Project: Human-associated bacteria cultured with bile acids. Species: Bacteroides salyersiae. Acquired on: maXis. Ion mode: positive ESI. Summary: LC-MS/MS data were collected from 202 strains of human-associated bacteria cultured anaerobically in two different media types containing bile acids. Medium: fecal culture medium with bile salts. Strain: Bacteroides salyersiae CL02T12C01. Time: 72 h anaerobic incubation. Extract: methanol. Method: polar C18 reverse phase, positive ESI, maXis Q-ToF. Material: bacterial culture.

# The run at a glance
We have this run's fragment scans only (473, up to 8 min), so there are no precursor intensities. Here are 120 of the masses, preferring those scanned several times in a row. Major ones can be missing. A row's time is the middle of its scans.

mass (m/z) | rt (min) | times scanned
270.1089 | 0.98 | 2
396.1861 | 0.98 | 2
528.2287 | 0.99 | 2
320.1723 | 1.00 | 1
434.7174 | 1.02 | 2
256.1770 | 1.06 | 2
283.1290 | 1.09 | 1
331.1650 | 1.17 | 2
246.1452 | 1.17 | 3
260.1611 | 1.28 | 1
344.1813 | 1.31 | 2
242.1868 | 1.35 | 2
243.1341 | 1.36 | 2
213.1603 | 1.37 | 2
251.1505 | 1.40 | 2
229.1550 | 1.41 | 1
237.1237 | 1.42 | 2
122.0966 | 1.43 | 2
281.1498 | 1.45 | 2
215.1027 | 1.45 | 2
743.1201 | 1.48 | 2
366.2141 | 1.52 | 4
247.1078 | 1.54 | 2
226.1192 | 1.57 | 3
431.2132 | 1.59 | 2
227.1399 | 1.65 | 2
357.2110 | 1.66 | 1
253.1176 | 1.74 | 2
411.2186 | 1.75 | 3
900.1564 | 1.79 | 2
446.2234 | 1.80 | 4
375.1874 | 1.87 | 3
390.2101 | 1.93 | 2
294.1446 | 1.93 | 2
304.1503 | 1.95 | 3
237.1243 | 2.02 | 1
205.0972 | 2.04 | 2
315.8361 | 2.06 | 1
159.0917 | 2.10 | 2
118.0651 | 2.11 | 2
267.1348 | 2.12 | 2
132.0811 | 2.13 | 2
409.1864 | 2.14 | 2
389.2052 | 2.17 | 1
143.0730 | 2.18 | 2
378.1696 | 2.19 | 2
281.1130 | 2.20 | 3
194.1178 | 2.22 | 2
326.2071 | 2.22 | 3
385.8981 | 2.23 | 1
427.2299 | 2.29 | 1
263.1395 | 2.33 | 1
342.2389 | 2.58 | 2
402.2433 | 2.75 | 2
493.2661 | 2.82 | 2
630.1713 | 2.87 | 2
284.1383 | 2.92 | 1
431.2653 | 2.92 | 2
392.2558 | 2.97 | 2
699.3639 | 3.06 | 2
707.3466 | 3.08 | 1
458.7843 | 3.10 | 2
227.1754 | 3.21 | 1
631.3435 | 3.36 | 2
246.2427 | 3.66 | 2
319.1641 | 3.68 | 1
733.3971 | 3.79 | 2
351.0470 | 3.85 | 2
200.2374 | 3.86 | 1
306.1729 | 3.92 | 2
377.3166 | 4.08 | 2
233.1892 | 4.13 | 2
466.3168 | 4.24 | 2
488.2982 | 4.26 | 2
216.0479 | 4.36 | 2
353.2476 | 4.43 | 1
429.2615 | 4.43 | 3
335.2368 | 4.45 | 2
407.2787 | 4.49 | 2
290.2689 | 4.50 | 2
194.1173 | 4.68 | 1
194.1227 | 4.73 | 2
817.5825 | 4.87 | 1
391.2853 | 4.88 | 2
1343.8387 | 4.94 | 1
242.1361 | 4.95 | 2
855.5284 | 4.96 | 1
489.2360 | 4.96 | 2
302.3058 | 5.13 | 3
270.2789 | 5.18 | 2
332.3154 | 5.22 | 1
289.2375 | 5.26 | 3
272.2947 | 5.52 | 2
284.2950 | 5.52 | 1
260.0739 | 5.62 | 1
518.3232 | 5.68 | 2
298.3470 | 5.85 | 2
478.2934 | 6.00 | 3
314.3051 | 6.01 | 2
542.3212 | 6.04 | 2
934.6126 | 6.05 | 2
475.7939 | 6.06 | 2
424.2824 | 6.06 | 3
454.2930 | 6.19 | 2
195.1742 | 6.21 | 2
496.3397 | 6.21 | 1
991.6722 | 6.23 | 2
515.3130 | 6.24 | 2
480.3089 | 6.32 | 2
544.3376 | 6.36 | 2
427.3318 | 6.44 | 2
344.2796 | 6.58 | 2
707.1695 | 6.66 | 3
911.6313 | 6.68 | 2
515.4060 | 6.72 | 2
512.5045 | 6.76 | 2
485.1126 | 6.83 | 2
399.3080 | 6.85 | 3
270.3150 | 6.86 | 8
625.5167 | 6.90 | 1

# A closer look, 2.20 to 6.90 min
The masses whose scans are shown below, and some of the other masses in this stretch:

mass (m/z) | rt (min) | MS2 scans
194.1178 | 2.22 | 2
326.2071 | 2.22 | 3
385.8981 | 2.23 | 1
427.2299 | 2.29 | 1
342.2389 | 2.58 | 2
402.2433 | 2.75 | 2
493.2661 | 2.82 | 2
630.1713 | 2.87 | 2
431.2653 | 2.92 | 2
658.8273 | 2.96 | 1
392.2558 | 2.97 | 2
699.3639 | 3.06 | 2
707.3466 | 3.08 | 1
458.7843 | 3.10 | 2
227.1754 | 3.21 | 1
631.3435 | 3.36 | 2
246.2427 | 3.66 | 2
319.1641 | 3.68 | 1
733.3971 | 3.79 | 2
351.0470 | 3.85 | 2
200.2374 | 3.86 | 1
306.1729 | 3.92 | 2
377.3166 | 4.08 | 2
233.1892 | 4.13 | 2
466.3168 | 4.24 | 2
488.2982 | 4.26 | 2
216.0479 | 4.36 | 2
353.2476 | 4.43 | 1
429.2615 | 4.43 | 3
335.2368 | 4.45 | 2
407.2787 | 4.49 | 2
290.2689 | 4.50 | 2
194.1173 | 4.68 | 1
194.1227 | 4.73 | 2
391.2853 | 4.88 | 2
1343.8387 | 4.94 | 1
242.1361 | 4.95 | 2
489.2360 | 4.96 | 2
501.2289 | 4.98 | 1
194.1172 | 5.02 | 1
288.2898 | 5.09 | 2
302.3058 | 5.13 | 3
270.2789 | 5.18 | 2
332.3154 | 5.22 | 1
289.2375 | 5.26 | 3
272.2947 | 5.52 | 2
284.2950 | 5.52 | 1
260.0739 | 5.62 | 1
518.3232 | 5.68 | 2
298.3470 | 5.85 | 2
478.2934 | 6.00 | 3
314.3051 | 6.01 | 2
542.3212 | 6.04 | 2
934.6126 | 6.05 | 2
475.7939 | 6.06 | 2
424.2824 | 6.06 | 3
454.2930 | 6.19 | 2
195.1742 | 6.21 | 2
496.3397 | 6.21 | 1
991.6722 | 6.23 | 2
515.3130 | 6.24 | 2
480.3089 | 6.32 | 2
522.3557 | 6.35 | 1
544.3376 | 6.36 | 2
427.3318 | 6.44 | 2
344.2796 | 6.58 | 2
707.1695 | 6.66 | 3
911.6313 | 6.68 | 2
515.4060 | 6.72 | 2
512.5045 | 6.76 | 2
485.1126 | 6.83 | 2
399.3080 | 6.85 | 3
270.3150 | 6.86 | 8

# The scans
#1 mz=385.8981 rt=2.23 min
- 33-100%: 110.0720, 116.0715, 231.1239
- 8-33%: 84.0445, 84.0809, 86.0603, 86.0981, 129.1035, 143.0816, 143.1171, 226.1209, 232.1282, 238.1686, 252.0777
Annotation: Fragments with one fitting formula: 143.0816 C6H11N2O2+, 86.0603 C4H8NO+, 84.0809 C5H10N+, 84.0445 C4H6NO+. Possible markers: 84.0809 (lysine or pipecolate immonium), 84.0445 (glutamate or glutamine fragment).

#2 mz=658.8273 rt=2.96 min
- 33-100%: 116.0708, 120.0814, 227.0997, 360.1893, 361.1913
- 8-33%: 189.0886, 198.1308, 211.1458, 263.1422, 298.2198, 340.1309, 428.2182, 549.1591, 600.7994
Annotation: Fragments with one fitting formula: 116.0708 C5H10NO2+.

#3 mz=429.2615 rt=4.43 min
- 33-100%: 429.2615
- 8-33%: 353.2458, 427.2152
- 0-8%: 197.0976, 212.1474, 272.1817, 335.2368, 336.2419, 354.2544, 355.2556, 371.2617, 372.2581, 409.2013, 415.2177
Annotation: Ion formula probably C24H38NaO5+.

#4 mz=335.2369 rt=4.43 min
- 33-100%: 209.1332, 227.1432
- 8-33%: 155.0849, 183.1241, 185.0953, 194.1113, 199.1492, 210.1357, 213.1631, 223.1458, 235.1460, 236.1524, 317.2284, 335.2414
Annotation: Ion formula probably C24H31O+. Estimated probability 0.53.
Assigned peaks: 155.0849 C12H11+ (loss of C12H20O); 185.0953 C13H13O+ (loss of C11H18); 209.1332 C16H17+ (loss of C8H14O); 213.1631 C16H21+ (loss of C8H10O); 227.1432 C16H19O+ (loss of C8H12)

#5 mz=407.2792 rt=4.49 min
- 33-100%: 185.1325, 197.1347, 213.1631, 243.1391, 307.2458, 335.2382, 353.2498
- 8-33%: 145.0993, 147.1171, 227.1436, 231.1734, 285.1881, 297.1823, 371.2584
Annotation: Ion formula C24H39O5+; adduct and structure open. A better scan would help confirm this.

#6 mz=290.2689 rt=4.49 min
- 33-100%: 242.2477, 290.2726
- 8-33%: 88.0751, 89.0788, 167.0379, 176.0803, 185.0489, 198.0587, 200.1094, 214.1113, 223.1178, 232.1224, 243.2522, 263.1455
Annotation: Fragments with one fitting formula: 88.0751 C4H10NO+.

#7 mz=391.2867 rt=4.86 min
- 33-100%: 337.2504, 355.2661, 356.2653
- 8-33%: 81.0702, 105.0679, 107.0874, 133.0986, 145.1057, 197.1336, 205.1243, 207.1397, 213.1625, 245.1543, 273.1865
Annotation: Losses from the precursor: 2 H2O to 355.2661. Fragments with one fitting formula: 81.0702 C6H9+.

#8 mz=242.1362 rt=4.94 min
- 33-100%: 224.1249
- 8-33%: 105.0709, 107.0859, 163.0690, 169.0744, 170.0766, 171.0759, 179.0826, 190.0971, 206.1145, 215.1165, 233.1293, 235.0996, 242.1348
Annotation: Losses from the precursor: H2O to 224.1249, 2 H2O to 206.1145. Fragments with one fitting formula: 171.0759 C7H11N2O3+.

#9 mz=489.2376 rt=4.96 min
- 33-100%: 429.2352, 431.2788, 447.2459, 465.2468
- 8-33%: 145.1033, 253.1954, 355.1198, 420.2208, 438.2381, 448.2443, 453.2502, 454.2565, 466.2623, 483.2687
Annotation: No confident match or formula.

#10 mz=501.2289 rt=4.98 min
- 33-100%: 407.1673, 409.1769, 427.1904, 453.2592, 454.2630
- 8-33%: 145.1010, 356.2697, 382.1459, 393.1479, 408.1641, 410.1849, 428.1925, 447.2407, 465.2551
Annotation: Fragments with one fitting formula: 145.1010 C11H13+.

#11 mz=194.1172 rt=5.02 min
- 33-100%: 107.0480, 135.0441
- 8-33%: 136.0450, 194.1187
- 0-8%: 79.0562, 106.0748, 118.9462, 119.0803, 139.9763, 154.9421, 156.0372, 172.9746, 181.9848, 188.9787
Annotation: Ion formula C11H16NO2+; adduct and structure open. A better scan would help confirm this. Estimated probability 0.95.
Assigned peaks: 135.0441 C8H7O2+ (loss of C3H9N); 194.1187 precursor

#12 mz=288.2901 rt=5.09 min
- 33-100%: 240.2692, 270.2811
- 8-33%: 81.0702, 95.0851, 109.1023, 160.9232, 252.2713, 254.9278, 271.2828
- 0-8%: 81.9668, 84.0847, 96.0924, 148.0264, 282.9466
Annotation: Ion formula C17H38NO2+; adduct and structure open.

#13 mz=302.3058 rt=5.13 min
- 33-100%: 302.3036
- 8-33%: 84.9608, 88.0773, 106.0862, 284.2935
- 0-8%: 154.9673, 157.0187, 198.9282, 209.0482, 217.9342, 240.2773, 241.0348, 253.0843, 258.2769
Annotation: Ion formula probably C18H40NO2+.

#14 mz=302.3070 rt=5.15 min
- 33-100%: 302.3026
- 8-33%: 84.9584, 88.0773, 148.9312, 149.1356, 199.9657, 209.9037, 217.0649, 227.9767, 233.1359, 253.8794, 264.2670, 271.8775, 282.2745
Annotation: Not annotated.

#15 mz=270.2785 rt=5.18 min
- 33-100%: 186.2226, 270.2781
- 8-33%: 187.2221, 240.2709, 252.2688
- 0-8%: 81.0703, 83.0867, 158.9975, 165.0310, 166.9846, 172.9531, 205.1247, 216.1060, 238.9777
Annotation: Ion formula C17H36NO+; adduct and structure open. A better scan would help confirm this.

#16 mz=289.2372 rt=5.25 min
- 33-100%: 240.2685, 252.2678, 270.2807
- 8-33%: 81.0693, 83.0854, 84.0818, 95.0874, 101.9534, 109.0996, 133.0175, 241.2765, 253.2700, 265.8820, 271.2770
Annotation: Fragments with one fitting formula: 83.0854 C6H11+, 81.0693 C6H9+.

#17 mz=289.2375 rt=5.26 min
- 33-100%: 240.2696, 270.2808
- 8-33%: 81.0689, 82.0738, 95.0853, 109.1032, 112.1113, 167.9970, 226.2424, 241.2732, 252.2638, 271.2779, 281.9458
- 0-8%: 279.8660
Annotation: Ion formula probably C16H33O4+. A better scan would help confirm this. Much of the strong signal is not assigned to this ion.

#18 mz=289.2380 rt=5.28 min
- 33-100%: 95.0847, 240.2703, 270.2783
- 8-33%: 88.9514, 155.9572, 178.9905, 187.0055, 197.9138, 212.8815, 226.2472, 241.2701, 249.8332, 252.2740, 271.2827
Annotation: Ion formula probably C16H33O4+. A better scan would help confirm this. Much of the strong signal is not assigned to this ion.

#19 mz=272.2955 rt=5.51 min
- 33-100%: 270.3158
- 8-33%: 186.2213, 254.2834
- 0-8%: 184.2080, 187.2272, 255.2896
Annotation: Ion C17H38NO+, likely [M+H]+ of C17H37NO; structure open. Much of the strong signal is not assigned to this ion.

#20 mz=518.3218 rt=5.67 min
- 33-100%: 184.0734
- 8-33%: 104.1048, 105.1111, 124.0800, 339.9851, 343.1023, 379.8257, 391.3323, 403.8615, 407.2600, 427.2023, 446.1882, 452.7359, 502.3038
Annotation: Ion formula probably C24H50NNaO7P+. Estimated probability 0.88.
Assigned peaks: 391.3323 C22H48O3P+ (loss of C2H2NNaO4)

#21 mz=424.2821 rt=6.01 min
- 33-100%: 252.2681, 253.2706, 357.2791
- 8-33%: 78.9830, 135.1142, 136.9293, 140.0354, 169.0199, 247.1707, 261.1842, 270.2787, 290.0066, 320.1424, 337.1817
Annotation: Ion formula probably C20H43NO6P+. A better scan would help confirm this.

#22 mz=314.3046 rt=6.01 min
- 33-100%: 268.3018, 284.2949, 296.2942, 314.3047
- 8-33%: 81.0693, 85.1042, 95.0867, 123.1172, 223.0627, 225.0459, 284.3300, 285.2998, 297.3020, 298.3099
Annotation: Ion formula probably C19H40NO2+. Estimated probability 0.62.
Assigned peaks: 81.0693 C6H9+; 123.1172 C9H15+; 284.2949 C18H38NO+ (loss of CH2O); 296.2942 C19H38NO+ (loss of H2O); 314.3047 precursor

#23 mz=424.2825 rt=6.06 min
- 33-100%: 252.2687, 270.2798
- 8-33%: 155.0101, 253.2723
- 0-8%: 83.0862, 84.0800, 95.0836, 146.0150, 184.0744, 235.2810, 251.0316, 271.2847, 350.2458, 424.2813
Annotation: Probably LPE O-15:1, C20H42NO6P, as [M+H]+. Estimated probability 0.86.
Assigned peaks: 83.0862 C6H11+; 84.0800 C5H10N+; 155.0101 C3H8O5P+; 252.2687 C17H34N+ (loss of C3H9O6P); 270.2798 C17H36NO+ (loss of C3H7O5P); 350.2458 C17H37NO4P+ (loss of C3H6O2); 424.2813 precursor

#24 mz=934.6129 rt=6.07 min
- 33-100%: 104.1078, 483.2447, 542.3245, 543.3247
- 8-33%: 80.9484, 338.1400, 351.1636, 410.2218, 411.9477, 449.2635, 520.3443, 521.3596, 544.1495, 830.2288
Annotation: Ion formula probably C50H90NNaO11P+. Another ion of the same compound would help confirm this. Estimated probability 0.71.
Assigned peaks: 104.1078 C5H14NO+; 449.2635 C20H43NaO7P+; 542.3245 C28H49NO7P+

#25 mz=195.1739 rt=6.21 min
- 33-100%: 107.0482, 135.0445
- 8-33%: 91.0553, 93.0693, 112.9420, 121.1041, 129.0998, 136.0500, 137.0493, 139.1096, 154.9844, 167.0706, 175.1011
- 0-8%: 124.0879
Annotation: Ion formula C13H23O+; adduct and structure open. A better scan would help confirm this. Much of the strong signal is not assigned to this ion.

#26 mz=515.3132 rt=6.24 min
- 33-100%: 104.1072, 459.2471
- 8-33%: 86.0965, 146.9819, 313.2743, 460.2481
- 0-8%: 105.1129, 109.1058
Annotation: Fragments with one fitting formula: 104.1072 C5H14NO+, 86.0965 C5H12N+. Possible markers: 104.1072 (choline).

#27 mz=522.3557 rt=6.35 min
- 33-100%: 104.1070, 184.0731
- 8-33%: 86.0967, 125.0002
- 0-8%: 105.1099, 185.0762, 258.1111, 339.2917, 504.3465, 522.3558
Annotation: Lipid: LPC 18:1 (C26H52NO7P, [M+H]+).
Assigned peaks: 86.0967 C5H12N+; 104.1070 C5H14NO+; 125.0002 C2H6O4P+; 184.0731 C5H15NO4P+; 522.3558 precursor

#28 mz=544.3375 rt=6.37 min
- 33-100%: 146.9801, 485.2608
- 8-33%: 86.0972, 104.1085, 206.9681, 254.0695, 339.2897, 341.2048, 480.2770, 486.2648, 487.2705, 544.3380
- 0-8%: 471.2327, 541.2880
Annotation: Appears at about the same time as scan 27, and the two masses fit one molecule, C26H52NO7P, as [M+H]+ there and [M+Na]+ here. The ion is then C26H52NNaO7P+.

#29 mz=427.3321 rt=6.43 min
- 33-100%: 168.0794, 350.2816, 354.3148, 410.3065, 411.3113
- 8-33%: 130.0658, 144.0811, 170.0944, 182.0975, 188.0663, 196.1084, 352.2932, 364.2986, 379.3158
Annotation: Ion formula probably C27H43N2O2+. A better scan would help confirm this.

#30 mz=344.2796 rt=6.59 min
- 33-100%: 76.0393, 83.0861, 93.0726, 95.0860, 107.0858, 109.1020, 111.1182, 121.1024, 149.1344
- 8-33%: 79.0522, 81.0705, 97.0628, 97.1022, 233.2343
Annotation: Ion formula C19H38NO4+; adduct and structure open.

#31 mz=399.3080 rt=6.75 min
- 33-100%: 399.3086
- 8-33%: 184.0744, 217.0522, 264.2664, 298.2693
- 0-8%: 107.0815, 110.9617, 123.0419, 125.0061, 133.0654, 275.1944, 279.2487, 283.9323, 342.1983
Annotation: Fragments with one fitting formula: 107.0815 C3H11N2O2+.

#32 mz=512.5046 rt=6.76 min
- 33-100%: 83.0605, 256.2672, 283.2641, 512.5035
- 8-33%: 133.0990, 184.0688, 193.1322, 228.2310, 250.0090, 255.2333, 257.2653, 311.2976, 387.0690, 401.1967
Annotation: Ion formula probably C32H66NO3+. Much of the strong signal is not assigned to this ion.

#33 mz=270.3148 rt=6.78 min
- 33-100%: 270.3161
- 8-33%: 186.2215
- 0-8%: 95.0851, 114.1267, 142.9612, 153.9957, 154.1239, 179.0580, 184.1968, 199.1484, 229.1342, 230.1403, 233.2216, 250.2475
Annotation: Ion formula C18H40N+; adduct and structure open. Estimated probability 0.97. Class: Organonitrogen compounds. A better scan would help confirm this.
Assigned peaks: 114.1267 C7H16N+ (loss of C11H24); 186.2215 C12H28N+ (loss of C6H12); 270.3161 precursor

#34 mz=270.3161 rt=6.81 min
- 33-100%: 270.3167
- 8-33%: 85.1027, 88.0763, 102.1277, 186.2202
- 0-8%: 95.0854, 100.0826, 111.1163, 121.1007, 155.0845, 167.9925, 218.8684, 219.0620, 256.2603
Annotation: Ion formula C18H40N+; adduct and structure open. A better scan would help confirm this.

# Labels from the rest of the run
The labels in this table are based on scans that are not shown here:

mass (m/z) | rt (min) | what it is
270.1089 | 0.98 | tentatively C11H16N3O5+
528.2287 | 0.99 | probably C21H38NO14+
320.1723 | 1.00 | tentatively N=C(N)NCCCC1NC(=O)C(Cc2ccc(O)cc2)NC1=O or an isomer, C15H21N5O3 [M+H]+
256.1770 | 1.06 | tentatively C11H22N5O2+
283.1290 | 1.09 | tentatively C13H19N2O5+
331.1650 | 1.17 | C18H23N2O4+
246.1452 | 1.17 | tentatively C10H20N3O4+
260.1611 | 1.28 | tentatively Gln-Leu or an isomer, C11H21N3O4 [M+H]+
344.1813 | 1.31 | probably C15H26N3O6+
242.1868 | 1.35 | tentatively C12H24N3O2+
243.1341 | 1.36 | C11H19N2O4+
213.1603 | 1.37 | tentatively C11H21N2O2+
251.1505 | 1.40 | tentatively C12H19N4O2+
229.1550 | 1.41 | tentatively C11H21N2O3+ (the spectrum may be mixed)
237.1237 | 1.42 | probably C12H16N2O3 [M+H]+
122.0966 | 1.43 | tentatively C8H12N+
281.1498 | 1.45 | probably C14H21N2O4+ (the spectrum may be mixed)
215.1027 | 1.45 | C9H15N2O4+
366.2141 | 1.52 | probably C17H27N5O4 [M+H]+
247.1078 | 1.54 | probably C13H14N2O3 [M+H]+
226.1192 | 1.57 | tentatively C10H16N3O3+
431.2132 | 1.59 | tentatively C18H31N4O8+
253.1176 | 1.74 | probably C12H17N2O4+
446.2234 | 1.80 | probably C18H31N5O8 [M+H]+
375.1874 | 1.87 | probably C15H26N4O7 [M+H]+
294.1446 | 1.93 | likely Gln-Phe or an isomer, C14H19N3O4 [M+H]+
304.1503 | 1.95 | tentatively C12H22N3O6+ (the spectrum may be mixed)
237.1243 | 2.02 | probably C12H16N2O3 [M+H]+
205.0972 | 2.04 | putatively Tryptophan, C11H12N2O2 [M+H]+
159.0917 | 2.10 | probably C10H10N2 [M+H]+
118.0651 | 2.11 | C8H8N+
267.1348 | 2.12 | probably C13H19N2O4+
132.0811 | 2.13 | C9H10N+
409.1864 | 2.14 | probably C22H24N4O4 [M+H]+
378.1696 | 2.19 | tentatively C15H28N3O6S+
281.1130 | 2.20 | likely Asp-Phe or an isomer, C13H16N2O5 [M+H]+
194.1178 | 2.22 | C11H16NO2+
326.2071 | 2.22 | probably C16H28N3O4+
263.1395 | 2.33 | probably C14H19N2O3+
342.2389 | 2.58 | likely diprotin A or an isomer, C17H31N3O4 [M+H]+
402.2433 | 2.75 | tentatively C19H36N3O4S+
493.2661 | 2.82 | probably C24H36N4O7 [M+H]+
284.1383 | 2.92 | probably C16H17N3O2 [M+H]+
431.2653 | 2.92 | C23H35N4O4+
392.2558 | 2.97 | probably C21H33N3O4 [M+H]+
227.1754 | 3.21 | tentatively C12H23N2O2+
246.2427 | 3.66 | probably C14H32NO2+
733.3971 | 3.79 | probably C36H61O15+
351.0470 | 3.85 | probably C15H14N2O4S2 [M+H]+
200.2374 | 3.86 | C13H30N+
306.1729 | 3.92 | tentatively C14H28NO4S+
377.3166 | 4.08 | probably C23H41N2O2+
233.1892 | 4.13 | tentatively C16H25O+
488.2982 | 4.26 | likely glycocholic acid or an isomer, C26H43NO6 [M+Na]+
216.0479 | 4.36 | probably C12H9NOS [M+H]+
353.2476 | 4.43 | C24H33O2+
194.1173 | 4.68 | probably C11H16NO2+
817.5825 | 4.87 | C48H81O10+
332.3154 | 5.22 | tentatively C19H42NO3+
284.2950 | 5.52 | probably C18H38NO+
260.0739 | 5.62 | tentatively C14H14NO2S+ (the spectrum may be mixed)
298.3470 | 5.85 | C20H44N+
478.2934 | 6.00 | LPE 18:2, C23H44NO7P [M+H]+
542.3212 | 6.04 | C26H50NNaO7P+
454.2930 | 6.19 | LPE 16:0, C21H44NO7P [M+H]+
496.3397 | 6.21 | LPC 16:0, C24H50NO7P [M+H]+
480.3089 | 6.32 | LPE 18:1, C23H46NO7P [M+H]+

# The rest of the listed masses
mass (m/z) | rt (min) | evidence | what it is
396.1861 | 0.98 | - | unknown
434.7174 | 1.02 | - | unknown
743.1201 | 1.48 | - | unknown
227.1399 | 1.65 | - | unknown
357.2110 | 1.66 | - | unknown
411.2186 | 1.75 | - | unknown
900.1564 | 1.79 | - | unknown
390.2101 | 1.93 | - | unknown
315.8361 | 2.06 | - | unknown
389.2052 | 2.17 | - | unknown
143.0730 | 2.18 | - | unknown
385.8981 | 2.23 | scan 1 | unknown
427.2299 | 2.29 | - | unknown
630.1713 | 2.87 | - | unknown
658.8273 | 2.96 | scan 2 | unknown
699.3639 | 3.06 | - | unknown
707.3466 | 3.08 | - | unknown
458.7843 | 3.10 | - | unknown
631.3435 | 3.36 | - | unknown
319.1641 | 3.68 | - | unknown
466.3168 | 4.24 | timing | probably [M+H]+ of the molecule that gives 488.2982 (likely glycocholic acid or an isomer)
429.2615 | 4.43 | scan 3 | tentatively C24H38NaO5+
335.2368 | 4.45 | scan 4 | tentatively C24H31O+
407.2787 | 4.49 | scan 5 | probably C24H39O5+
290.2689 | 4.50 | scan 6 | unknown
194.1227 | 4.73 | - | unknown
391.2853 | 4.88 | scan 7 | unknown
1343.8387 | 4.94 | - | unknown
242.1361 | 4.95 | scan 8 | unknown
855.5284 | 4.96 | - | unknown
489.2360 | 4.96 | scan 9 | unknown
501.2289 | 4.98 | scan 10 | unknown
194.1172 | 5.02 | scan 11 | probably C11H16NO2+
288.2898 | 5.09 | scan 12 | probably C17H38NO2+
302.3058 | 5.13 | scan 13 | tentatively C18H40NO2+
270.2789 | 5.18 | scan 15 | probably C17H36NO+
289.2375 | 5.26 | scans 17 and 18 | tentatively C16H33O4+ (the spectrum may be mixed)
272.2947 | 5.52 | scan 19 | probably C17H37NO [M+H]+ (the spectrum may be mixed)
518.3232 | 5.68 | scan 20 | tentatively C24H50NNaO7P+
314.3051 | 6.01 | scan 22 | tentatively C19H40NO2+
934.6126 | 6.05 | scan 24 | tentatively C50H90NNaO11P+
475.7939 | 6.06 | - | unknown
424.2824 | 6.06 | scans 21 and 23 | likely LPE O-15:1, C20H42NO6P [M+H]+
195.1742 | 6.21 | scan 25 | probably C13H23O+ (the spectrum may be mixed)
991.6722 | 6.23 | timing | probably [2M+H]+ of the molecule that gives 496.3397 (LPC 16:0)
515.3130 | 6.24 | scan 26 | unknown
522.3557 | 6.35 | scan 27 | LPC 18:1, C26H52NO7P [M+H]+
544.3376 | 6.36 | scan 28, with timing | probably [M+Na]+ of the molecule that gives 522.3557 (LPC 18:1)
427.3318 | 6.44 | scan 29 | tentatively C27H43N2O2+
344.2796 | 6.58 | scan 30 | probably C19H38NO4+
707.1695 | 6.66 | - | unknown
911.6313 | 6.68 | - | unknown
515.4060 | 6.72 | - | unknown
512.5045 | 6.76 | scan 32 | tentatively C32H66NO3+ (the spectrum may be mixed)
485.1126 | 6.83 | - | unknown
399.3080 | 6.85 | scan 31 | unknown
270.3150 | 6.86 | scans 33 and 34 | probably C18H40N+
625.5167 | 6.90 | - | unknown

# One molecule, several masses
- At 4.26 min, 2 masses probably come from one molecule, likely glycocholic acid or an isomer (C26H43NO6): 488.2982 [M+Na]+ and 466.3168 [M+H]+.
- At 6.21 min, 2 masses probably come from one molecule, LPC 16:0 (C24H50NO7P): 496.3397 [M+H]+ and 991.6722 [2M+H]+.
- At 6.35 min, 2 masses probably come from one molecule, LPC 18:1 (C26H52NO7P): 522.3557 [M+H]+ and 544.3376 [M+Na]+.